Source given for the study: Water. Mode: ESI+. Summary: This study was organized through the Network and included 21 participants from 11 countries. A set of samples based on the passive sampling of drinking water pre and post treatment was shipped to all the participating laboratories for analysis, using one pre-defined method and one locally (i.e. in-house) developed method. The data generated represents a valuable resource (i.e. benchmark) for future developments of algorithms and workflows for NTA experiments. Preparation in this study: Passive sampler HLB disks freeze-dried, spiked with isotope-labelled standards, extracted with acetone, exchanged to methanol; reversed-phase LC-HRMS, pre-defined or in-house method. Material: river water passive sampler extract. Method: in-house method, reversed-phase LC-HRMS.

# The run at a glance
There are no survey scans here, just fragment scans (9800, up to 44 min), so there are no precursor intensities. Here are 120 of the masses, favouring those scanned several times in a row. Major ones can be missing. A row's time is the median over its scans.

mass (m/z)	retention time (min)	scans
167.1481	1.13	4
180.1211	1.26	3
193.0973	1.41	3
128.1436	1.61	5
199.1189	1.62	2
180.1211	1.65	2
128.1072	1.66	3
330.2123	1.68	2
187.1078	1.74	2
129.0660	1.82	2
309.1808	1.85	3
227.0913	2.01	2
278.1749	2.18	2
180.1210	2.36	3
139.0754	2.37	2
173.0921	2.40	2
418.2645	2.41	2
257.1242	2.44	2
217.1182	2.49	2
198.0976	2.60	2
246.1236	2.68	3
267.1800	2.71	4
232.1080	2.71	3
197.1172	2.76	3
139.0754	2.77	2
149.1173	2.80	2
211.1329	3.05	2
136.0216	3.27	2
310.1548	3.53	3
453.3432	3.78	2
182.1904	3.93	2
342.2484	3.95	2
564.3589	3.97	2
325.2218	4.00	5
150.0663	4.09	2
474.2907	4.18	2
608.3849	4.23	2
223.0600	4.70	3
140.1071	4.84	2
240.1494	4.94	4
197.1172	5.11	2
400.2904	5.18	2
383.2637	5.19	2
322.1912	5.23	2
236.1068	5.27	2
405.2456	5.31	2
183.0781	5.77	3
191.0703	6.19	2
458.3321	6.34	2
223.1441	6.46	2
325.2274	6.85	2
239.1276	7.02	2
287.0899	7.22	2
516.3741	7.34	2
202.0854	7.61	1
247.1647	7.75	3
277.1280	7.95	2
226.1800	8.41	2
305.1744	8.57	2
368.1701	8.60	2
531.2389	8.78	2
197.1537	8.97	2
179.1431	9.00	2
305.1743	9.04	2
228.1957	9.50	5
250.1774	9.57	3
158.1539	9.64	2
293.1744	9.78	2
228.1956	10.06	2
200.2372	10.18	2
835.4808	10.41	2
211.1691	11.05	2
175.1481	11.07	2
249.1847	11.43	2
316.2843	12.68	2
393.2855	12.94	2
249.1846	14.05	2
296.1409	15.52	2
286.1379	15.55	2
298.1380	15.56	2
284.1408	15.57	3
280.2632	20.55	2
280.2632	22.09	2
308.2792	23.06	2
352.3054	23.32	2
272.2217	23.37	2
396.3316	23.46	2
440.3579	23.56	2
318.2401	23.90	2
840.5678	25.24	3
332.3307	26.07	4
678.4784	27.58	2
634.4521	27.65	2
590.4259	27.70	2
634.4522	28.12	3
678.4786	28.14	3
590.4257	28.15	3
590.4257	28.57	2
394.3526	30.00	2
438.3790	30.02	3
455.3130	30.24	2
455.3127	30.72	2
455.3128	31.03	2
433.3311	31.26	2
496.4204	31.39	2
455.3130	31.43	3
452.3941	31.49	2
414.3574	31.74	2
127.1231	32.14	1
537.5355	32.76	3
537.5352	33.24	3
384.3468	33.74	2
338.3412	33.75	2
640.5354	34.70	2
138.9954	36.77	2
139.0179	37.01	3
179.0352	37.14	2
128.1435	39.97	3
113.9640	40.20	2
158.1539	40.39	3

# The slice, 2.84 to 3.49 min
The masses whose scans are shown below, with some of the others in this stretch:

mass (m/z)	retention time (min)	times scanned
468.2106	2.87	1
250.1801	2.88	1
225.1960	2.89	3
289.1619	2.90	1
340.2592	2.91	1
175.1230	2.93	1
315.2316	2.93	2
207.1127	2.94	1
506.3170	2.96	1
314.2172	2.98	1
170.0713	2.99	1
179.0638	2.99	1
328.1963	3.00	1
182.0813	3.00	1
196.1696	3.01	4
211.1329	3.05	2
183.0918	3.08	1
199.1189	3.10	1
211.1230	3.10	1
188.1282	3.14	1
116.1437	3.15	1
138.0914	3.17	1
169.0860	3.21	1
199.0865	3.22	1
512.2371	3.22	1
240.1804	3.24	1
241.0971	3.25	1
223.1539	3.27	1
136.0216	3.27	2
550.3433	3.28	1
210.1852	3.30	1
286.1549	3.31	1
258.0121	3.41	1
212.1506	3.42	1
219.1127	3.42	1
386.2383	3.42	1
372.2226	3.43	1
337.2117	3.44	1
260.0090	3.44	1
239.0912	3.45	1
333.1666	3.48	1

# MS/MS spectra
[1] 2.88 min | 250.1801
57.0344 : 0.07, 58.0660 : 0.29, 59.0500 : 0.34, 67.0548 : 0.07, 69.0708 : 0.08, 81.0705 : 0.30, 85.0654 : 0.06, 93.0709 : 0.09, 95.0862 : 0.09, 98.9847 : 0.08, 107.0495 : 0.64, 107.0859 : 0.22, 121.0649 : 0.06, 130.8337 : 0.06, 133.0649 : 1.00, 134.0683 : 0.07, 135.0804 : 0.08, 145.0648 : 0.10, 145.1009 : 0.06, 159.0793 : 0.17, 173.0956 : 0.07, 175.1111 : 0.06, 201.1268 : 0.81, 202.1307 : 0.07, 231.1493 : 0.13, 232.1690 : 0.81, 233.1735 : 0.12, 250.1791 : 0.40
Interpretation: Ion C15H24NO2+, likely [M+H]+ of C15H23NO2; structure open.
Peaks: 57.0344 C3H5O+; 58.0660 C3H8N+; 59.0500 C3H7O+; 67.0548 C5H7+; 69.0708 C5H9+; 81.0705 C6H9+; 85.0654 C5H9O+; 93.0709 C7H9+; 95.0862 C7H11+; 107.0495 C7H7O+; 107.0859 C8H11+; 121.0649 C8H9O+; 133.0649 C9H9O+; 135.0804 C9H11O+; 145.1009 C11H13+; 173.0956 C12H13O+; 175.1111 C12H15O+ (C3H9NO lost); 201.1268 C14H17O+; 232.1690 C15H22NO+ (H2O lost); 250.1791 C15H24NO2+ precursor
Structure candidates for C15H23NO2 [M+H]+, most likely first: N,O-Didesvenlafaxine, CNCC(c1ccc(O)cc1)C1(O)CCCCC1, p=0.40; other, p=0.60

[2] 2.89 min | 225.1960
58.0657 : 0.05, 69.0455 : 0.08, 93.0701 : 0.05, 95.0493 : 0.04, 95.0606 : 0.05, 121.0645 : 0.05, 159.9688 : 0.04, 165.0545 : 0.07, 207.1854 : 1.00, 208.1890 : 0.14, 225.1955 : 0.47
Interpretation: Ion C13H25N2O+, likely [M+H]+ of C13H24N2O; structure open.
Peaks: 58.0657 C3H8N+; 69.0455 C3H5N2+; 93.0701 C7H9+; 95.0493 C6H7O+; 95.0606 C5H7N2+; 121.0645 C8H9O+; 207.1854 C13H23N2+ (H2O lost); 225.1955 C13H25N2O+ precursor
Structure candidates for C13H24N2O [M+H]+, most likely first: 1-(1H-imidazol-2-yl)decan-1-ol, CCCCCCCCCC(O)c1ncc[nH]1, p=0.36; 1-(1H-imidazol-2-yl)decan-2-ol, CCCCCCCCC(O)Cc1ncc[nH]1, p=0.12; CCCCCCCCCC(O)c1cnc[nH]1 (in silico), p=0.04; other, p=0.48

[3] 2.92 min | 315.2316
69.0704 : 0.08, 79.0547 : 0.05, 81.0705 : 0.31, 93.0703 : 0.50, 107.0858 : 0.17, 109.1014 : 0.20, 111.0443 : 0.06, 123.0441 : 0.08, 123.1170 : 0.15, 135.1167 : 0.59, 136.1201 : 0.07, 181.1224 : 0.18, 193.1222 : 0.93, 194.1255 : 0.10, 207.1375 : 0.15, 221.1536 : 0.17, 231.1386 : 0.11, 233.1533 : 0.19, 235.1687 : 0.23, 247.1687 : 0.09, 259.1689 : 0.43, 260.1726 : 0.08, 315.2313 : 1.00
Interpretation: Ion C21H31O2+, likely [M+H]+ of C21H30O2; structure open.
Peaks: 69.0704 C5H9+; 79.0547 C6H7+; 81.0705 C6H9+; 93.0703 C7H9+; 107.0858 C8H11+; 109.1014 C8H13+; 111.0443 C6H7O2+; 123.0441 C7H7O2+; 123.1170 C9H15+; 135.1167 C10H15+; 181.1224 C11H17O2+; 193.1222 C12H17O2+; 207.1375 C13H19O2+; 221.1536 C14H21O2+ (C7H10 lost); 231.1386 C15H19O2+ (C6H12 lost); 233.1533 C15H21O2+ (C6H10 lost); 235.1687 C15H23O2+ (C6H8 lost); 247.1687 C16H23O2+ (C5H8 lost); 259.1689 C17H23O2+ (C4H8 lost); 315.2313 C21H31O2+ precursor
Structure candidates for C21H30O2 [M+H]+, most likely first: delta9-Tetrahydrocannabinol, CCCCCc1cc(O)c2c(c1)OC(C)(C)C1CCC(C)=CC21, p=0.21; Cannabidiol, C=C(C)C1CCC(C)=CC1c1c(O)cc(CCCCC)cc1O, p=0.19; Isotetrahydrocannabinol, C=C(C)C1CCC2(C)CC1c1c(O)cc(CCCCC)cc1O2, p=0.04; C=C(C)C1CCC=C(C)C1c1c(O)cc(CCCCC)cc1O, p=0.04; CC=CC1CCC(C)=CC1c1c(O)cc(CCCCC)cc1O, p=0.04; other, p=0.48

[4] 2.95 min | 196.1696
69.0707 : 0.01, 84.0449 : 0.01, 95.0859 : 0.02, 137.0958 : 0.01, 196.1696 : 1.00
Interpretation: Ion C12H22NO+, likely [M+H]+ of C12H21NO; structure open.
Peaks: 69.0707 C5H9+; 84.0449 C4H6NO+; 95.0859 C7H11+; 137.0958 C9H13O+ (C3H9N lost); 196.1696 C12H22NO+ precursor
Structure candidates for C12H21NO [M+H]+, most likely first: N-propan-2-ylnona-2,6-dienamide, CCC=CCCC=CC(=O)NC(C)C, p=0.15; Cornifronin A, CCCCC(C)C=C(C)C=CC(N)=O, p=0.04; other, p=0.81

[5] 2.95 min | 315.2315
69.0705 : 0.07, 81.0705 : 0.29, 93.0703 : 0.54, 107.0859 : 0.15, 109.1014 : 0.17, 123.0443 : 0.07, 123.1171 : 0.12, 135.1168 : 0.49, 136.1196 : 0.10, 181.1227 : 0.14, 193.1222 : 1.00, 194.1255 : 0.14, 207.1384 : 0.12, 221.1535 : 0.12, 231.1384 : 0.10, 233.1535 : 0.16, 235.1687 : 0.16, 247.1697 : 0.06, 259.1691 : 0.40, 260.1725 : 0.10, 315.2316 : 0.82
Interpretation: Ion C21H31O2+, likely [M+H]+ of C21H30O2; structure open.
Peaks: 69.0705 C5H9+; 81.0705 C6H9+; 93.0703 C7H9+; 107.0859 C8H11+; 109.1014 C8H13+; 123.0443 C7H7O2+; 123.1171 C9H15+; 135.1168 C10H15+; 181.1227 C11H17O2+; 193.1222 C12H17O2+; 207.1384 C13H19O2+; 221.1535 C14H21O2+ (C7H10 lost); 231.1384 C15H19O2+ (C6H12 lost); 233.1535 C15H21O2+ (C6H10 lost); 235.1687 C15H23O2+ (C6H8 lost); 247.1697 C16H23O2+ (C5H8 lost); 259.1691 C17H23O2+ (C4H8 lost); 315.2316 C21H31O2+ precursor
Structure candidates for C21H30O2 [M+H]+, most likely first: delta9-Tetrahydrocannabinol, CCCCCc1cc(O)c2c(c1)OC(C)(C)C1CCC(C)=CC21, p=0.21; Cannabidiol, C=C(C)C1CCC(C)=CC1c1c(O)cc(CCCCC)cc1O, p=0.19; Isotetrahydrocannabinol, C=C(C)C1CCC2(C)CC1c1c(O)cc(CCCCC)cc1O2, p=0.04; C=C(C)C1CCC=C(C)C1c1c(O)cc(CCCCC)cc1O, p=0.04; CC=CC1CCC(C)=CC1c1c(O)cc(CCCCC)cc1O, p=0.04; other, p=0.48

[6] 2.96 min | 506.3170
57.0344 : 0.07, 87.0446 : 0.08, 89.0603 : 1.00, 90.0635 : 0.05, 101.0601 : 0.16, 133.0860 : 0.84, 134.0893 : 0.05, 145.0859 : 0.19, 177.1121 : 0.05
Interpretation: Ion C21H48NO12+, likely [M+NH4]+ of C21H44O12; structure open.
Peaks: 57.0344 C3H5O+; 87.0446 C4H7O2+; 89.0603 C4H9O2+; 101.0601 C5H9O2+; 133.0860 C6H13O3+; 145.0859 C7H13O3+; 177.1121 C8H17O4+
Structure candidates for C21H44O12 [M+NH4]+, most likely first: OCCOCCOCCOCCOCCOCC(O)COCCOCCOCCOCCO (in silico), p=0.06; OCCOCCOCCOCCOCCOCCOCC(O)COCCOCCOCCO (in silico), p=0.06; other, p=0.88

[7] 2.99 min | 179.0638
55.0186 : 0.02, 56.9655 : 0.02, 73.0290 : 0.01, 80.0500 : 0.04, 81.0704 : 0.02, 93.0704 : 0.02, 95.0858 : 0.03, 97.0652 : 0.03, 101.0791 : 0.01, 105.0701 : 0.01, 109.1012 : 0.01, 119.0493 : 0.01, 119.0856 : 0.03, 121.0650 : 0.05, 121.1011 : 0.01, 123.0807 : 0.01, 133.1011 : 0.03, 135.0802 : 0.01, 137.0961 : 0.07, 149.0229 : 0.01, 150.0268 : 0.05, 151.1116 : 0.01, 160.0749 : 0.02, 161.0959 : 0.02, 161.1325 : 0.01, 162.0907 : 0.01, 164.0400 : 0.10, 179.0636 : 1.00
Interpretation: Composition C9H11N2S+; not identified further. A better scan would help confirm this.

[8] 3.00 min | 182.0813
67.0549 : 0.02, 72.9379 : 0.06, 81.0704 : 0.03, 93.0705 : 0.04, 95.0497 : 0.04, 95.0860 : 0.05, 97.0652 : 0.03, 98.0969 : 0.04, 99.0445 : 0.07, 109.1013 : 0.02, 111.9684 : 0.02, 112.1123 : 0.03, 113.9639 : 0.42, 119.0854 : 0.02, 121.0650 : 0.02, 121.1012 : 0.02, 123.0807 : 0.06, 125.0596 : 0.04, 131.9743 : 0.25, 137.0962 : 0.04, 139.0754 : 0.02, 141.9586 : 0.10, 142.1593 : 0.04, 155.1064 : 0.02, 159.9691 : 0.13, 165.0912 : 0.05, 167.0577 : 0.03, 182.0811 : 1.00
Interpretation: Best ion formula, uncertain: C9H12NO3+.

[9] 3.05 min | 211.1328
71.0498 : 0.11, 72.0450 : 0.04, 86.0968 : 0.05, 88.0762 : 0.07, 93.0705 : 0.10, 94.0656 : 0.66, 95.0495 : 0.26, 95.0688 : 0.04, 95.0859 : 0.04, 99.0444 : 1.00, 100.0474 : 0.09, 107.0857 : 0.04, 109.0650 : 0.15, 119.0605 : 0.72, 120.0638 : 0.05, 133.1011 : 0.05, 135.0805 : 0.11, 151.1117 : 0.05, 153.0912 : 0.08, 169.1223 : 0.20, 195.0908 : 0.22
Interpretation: Ion C12H19O3+, likely [M+H]+ of C12H18O3; structure open.
Peaks: 71.0498 C4H7O+; 93.0705 C7H9+; 95.0495 C6H7O+; 95.0859 C7H11+; 99.0444 C5H7O2+; 107.0857 C8H11+; 109.0650 C7H9O+; 133.1011 C10H13+ (C2H6O3 lost); 135.0805 C9H11O+ (C3H8O2 lost); 151.1117 C10H15O+ (C2H4O2 lost); 153.0912 C9H13O2+ (C3H6O lost); 169.1223 C10H17O2+ (C2H2O lost)

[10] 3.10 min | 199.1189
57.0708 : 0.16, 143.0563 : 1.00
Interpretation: Ion C8H15N4O2+, likely [M+H]+ of C8H14N4O2; structure open.
Peaks: 57.0708 C4H9+; 143.0563 C4H7N4O2+ (C4H8 lost)

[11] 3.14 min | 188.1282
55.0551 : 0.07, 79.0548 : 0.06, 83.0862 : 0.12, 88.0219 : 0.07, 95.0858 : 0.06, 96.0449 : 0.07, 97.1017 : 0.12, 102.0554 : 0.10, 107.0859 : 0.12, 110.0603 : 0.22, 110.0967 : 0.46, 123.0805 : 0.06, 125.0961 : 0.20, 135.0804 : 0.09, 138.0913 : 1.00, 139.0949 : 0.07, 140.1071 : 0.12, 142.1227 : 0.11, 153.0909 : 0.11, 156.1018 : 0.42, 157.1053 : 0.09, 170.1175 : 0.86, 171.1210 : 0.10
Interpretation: Ion C9H18NO3+, likely [M+H]+ of C9H17NO3; structure open.
Peaks: 55.0551 C4H7+; 79.0548 C6H7+; 83.0862 C6H11+; 95.0858 C7H11+ (C2H7NO3 lost); 96.0449 C5H6NO+; 97.1017 C7H13+ (C2H5NO3 lost); 102.0554 C4H8NO2+ (C5H10O lost); 107.0859 C8H11+; 110.0603 C6H8NO+; 110.0967 C7H12N+ (C2H6O3 lost); 123.0805 C8H11O+; 125.0961 C8H13O+ (CH5NO2 lost); 135.0804 C9H11O+ (2 H2O + NH3 lost); 138.0913 C8H12NO+; 140.1071 C8H14NO+ (CH4O2 lost); 142.1227 C8H16NO+ (CH2O2 lost); 153.0909 C9H13O2+ (H2O + NH3 lost); 156.1018 C8H14NO2+ (CH4O lost); 170.1175 C9H16NO2+ (H2O lost)

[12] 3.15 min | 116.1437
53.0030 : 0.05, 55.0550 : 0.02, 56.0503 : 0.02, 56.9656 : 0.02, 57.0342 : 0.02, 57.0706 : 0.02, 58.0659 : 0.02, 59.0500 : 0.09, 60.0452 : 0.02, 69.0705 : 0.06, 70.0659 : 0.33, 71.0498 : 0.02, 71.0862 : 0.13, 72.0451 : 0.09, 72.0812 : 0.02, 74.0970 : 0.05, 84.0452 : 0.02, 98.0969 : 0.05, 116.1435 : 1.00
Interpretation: Best ion formula, uncertain: C7H18N+. This spectrum alone may not be enough to confirm it.

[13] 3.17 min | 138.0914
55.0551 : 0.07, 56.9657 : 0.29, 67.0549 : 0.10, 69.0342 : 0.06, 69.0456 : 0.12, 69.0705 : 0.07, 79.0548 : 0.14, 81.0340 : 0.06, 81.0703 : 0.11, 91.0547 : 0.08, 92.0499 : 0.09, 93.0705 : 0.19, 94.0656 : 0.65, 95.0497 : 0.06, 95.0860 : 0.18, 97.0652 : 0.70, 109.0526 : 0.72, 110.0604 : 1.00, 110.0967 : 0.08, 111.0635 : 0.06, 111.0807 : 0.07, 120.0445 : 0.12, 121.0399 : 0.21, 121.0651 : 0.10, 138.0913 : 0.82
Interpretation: Composition C8H12NO+; not identified further.
Peaks: 55.0551 C4H7+ (C4H5NO lost); 67.0549 C5H7+ (C3H5NO lost); 69.0342 C4H5O+ (C4H7N lost); 69.0705 C5H9+ (C3H3NO lost); 79.0548 C6H7+ (C2H5NO lost); 81.0340 C5H5O+ (C3H7N lost); 81.0703 C6H9+ (C2H3NO lost); 91.0547 C7H7+ (CH5NO lost); 92.0499 C6H6N+ (C2H6O lost); 93.0705 C7H9+ (CH3NO lost); 94.0656 C6H8N+ (C2H4O lost); 95.0497 C6H7O+ (C2H5N lost); 95.0860 C7H11+ (HNCO lost); 97.0652 C6H9O+ (C2H3N lost); 109.0526 C6H7NO+•; 110.0604 C6H8NO+ (C2H4 lost); 110.0967 C7H12N+ (CO lost); 111.0807 C7H11O+ (HCN lost); 121.0651 C8H9O+ (NH3 lost); 138.0913 C8H12NO+ precursor

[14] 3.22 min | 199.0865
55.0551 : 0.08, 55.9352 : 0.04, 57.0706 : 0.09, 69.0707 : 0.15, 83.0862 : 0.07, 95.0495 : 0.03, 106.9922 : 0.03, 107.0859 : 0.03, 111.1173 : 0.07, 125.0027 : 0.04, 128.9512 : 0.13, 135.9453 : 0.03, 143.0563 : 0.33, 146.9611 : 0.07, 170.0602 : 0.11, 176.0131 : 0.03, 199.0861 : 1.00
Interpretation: Best ion formula, uncertain: C12H11N2O+. This spectrum alone may not be enough to confirm it.

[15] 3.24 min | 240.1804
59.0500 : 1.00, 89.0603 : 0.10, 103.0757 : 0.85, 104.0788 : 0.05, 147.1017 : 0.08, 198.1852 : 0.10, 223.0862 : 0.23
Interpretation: Composition C10H26NO5+; not identified further. This ion alone may not settle the call.
Peaks: 59.0500 C3H7O+; 89.0603 C4H9O2+; 103.0757 C5H11O2+; 147.1017 C7H15O3+

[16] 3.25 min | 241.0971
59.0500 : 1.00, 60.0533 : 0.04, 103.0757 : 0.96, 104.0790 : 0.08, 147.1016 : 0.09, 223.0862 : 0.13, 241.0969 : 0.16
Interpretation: Neutral losses: H2O to 223.0862. Fragments with one fitting formula: 103.0757 C5H11O2+.

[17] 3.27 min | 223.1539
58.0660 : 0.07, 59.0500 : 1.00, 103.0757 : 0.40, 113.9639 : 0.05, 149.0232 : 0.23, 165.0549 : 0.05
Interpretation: Tentatively Tetraglyme, COCCOCCOCCOCCOC or a related isomer (C10H22O5, [M+H]+). Class: Organooxygen compounds.
Peaks: 59.0500 C3H7O+; 103.0757 C5H11O2+
Structure candidates for C10H22O5 [M+H]+, most likely first: Tetraglyme, COCCOCCOCCOCCOC, p=0.49; other, p=0.51

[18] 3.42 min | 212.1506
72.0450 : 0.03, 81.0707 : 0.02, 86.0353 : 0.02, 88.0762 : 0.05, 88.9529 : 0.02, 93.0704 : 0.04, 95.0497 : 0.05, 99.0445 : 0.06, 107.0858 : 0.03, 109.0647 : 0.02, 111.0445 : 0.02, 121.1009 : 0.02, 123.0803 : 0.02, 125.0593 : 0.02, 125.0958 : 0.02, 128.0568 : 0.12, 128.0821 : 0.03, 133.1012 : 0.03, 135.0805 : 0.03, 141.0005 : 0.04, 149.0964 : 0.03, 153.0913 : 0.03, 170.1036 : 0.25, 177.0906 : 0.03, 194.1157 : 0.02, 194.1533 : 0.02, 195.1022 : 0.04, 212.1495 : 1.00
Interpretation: Neutral losses: C3H6 to 170.1036. Fragments with one fitting formula: 170.1036 C6H12N5O+, 153.0913 C9H13O2+, 128.0821 C5H10N3O+. Tentative formulas, best first: C9H18N5O+ 0.08.

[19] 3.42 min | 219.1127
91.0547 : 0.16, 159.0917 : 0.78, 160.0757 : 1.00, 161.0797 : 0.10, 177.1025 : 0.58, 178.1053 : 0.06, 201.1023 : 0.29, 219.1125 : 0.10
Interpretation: Ion C12H15N2O2+, likely [M+H]+ of C12H14N2O2; structure open. Class: Indoles and derivatives.
Peaks: 91.0547 C7H7+; 159.0917 C10H11N2+ (C2H4O2 lost); 160.0757 C10H10NO+ (C2H5NO lost); 177.1025 C10H13N2O+ (C2H2O lost); 201.1023 C12H13N2O+ (H2O lost); 219.1125 C12H15N2O2+ precursor
Structure candidates for C12H14N2O2 [M+H]+, most likely first: N-Acetylserotonin, CC(=O)NCCc1c[nH]c2ccc(O)cc12, p=0.11; 3a-acetoxyl-1,2,3,3a,8,8a-hexahydropyrrolo-[2,3-b]indol, CC(=O)OC12CCNC1Nc1ccccc12, p=0.03; other, p=0.86

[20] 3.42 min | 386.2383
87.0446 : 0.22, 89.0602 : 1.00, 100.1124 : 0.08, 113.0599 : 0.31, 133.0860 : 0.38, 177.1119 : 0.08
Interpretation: Ion C16H36NO9+, likely [M+NH4]+ of C16H32O9; structure open.
Peaks: 87.0446 C4H7O2+; 89.0602 C4H9O2+; 113.0599 C6H9O2+; 133.0860 C6H13O3+; 177.1119 C8H17O4+

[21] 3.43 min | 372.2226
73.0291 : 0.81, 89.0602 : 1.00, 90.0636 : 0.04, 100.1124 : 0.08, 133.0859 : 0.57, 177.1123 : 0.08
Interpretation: Ion C15H34NO9+, likely [M+NH4]+ of C15H30O9; structure open.
Peaks: 73.0291 C3H5O2+; 89.0602 C4H9O2+; 133.0859 C6H13O3+; 177.1123 C8H17O4+
Structure candidates for C15H30O9 [M+NH4]+, most likely first: O=COCCOCCOCCOCCOCCOCCOCCO (in silico), p=0.22; O=C(O)CCOCCOCCOCCOCCOCCOCCO, p=0.05; other, p=0.73

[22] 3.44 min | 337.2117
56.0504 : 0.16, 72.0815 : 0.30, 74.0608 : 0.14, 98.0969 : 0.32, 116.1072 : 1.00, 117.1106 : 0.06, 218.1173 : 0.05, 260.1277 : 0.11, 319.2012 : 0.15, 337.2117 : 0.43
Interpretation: C18H28N2O4, seen as [M+H]+. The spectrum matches Acebutolol, CCCC(=O)Nc1ccc(OCC(O)CNC(C)C)c(C(C)=O)c1 (MSI level 2). Class: Organic oxygen compounds > Organooxygen compounds.
Peaks: 56.0504 C3H6N+; 72.0815 C4H10N+; 74.0608 C3H8NO+; 98.0969 C6H12N+; 116.1072 C6H14NO+; 218.1173 C13H16NO2+; 260.1277 C15H18NO3+; 319.2012 C18H27N2O3+ (H2O lost); 337.2117 C18H29N2O4+ precursor

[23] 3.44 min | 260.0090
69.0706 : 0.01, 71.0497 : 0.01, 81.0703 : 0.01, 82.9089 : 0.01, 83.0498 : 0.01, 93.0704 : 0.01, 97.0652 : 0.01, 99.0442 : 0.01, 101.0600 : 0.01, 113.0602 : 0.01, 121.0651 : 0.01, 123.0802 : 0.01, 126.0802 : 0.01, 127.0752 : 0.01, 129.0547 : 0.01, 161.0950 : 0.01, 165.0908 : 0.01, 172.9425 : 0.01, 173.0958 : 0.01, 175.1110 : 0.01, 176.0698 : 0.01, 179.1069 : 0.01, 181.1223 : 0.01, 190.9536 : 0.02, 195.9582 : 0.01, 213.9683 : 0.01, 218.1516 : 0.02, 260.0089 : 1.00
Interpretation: Neutral losses: C2H6O to 213.9683.

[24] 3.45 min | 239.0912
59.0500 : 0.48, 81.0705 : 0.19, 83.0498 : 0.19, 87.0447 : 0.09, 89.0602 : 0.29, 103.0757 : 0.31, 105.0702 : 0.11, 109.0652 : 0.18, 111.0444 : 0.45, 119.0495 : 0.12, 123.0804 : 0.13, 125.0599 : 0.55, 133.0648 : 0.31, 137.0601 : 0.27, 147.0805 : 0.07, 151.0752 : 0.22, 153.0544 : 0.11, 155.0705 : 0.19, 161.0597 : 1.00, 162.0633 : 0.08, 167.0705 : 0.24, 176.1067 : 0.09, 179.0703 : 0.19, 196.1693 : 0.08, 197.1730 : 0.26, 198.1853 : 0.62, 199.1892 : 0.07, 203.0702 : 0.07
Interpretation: Ion C12H15O5+, likely [M+H]+ of C12H14O5; structure open.
Peaks: 59.0500 C3H7O+; 81.0705 C6H9+; 83.0498 C5H7O+; 87.0447 C4H7O2+; 89.0602 C4H9O2+; 103.0757 C5H11O2+; 105.0702 C8H9+; 109.0652 C7H9O+; 111.0444 C6H7O2+; 119.0495 C8H7O+; 123.0804 C8H11O+; 125.0599 C7H9O2+; 133.0648 C9H9O+; 137.0601 C8H9O2+; 147.0805 C10H11O+ (C2H4O4 lost); 151.0752 C9H11O2+ (C3H4O3 lost); 153.0544 C8H9O3+ (C4H6O2 lost); 155.0705 C8H11O3+ (C4H4O2 lost); 161.0597 C10H9O2+ (C2H6O3 lost); 167.0705 C9H11O3+ (C3H4O2 lost); 179.0703 C10H11O3+ (C2H4O2 lost); 203.0702 C12H11O3+ (2 H2O lost)

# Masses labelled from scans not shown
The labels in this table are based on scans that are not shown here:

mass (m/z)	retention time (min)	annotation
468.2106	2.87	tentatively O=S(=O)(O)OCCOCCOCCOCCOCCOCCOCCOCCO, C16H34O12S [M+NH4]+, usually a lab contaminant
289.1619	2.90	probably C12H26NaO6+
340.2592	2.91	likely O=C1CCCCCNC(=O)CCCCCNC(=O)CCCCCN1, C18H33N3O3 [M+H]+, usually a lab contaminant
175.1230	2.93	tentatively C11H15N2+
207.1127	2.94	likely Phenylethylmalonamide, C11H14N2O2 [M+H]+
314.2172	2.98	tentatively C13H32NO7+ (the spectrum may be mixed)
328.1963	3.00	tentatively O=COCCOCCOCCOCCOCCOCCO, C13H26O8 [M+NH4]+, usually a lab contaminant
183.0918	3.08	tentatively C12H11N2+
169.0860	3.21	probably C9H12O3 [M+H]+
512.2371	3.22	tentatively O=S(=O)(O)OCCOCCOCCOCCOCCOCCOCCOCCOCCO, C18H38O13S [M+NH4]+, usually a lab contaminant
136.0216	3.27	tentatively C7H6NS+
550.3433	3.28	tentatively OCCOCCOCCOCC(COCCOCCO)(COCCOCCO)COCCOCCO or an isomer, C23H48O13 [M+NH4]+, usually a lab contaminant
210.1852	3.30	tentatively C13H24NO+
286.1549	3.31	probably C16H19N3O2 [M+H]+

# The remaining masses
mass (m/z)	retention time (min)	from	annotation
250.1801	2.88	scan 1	probably C15H23NO2 [M+H]+
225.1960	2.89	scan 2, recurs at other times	probably C13H24N2O [M+H]+ (perhaps background, or a peak's tail)
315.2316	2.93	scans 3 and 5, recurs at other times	probably C21H30O2 [M+H]+ (perhaps background, or a peak's tail)
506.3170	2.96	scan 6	probably C21H44O12 [M+NH4]+, in a PEG-type series, so probably a contaminant
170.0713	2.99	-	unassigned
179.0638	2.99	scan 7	probably C9H11N2S+
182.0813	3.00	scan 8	tentatively C9H12NO3+
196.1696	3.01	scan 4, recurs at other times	probably C12H21NO [M+H]+ (perhaps background, or a peak's tail)
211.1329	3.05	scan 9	probably C12H18O3 [M+H]+
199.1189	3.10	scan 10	probably C8H14N4O2 [M+H]+
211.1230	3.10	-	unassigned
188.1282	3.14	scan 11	probably C9H17NO3 [M+H]+
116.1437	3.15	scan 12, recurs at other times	tentatively C7H18N+ (perhaps background, or a peak's tail)
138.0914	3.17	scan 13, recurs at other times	C8H12NO+ (perhaps background, or a peak's tail)
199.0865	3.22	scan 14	tentatively C12H11N2O+
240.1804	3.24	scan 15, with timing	probably [M+NH4]+ of the molecule that gives 223.1539 (tentatively Tetraglyme or an isomer), usually a lab contaminant
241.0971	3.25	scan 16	unassigned
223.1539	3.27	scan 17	tentatively Tetraglyme or an isomer, C10H22O5 [M+H]+, usually a lab contaminant
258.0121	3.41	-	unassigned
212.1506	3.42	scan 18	unassigned
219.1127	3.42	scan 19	probably C12H14N2O2 [M+H]+
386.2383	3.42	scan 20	probably C16H32O9 [M+NH4]+, in a PEG-type series, so probably a contaminant
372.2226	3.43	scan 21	probably C15H30O9 [M+NH4]+
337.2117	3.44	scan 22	putatively Acebutolol, C18H28N2O4 [M+H]+
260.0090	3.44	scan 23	unassigned
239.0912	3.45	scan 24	probably C12H14O5 [M+H]+
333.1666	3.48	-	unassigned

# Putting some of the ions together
- At 3.27 min, 2 masses probably come from one molecule, tentatively Tetraglyme or an isomer (C10H22O5), usually a lab contaminant: 223.1539 [M+H]+ and 240.1804 [M+NH4]+.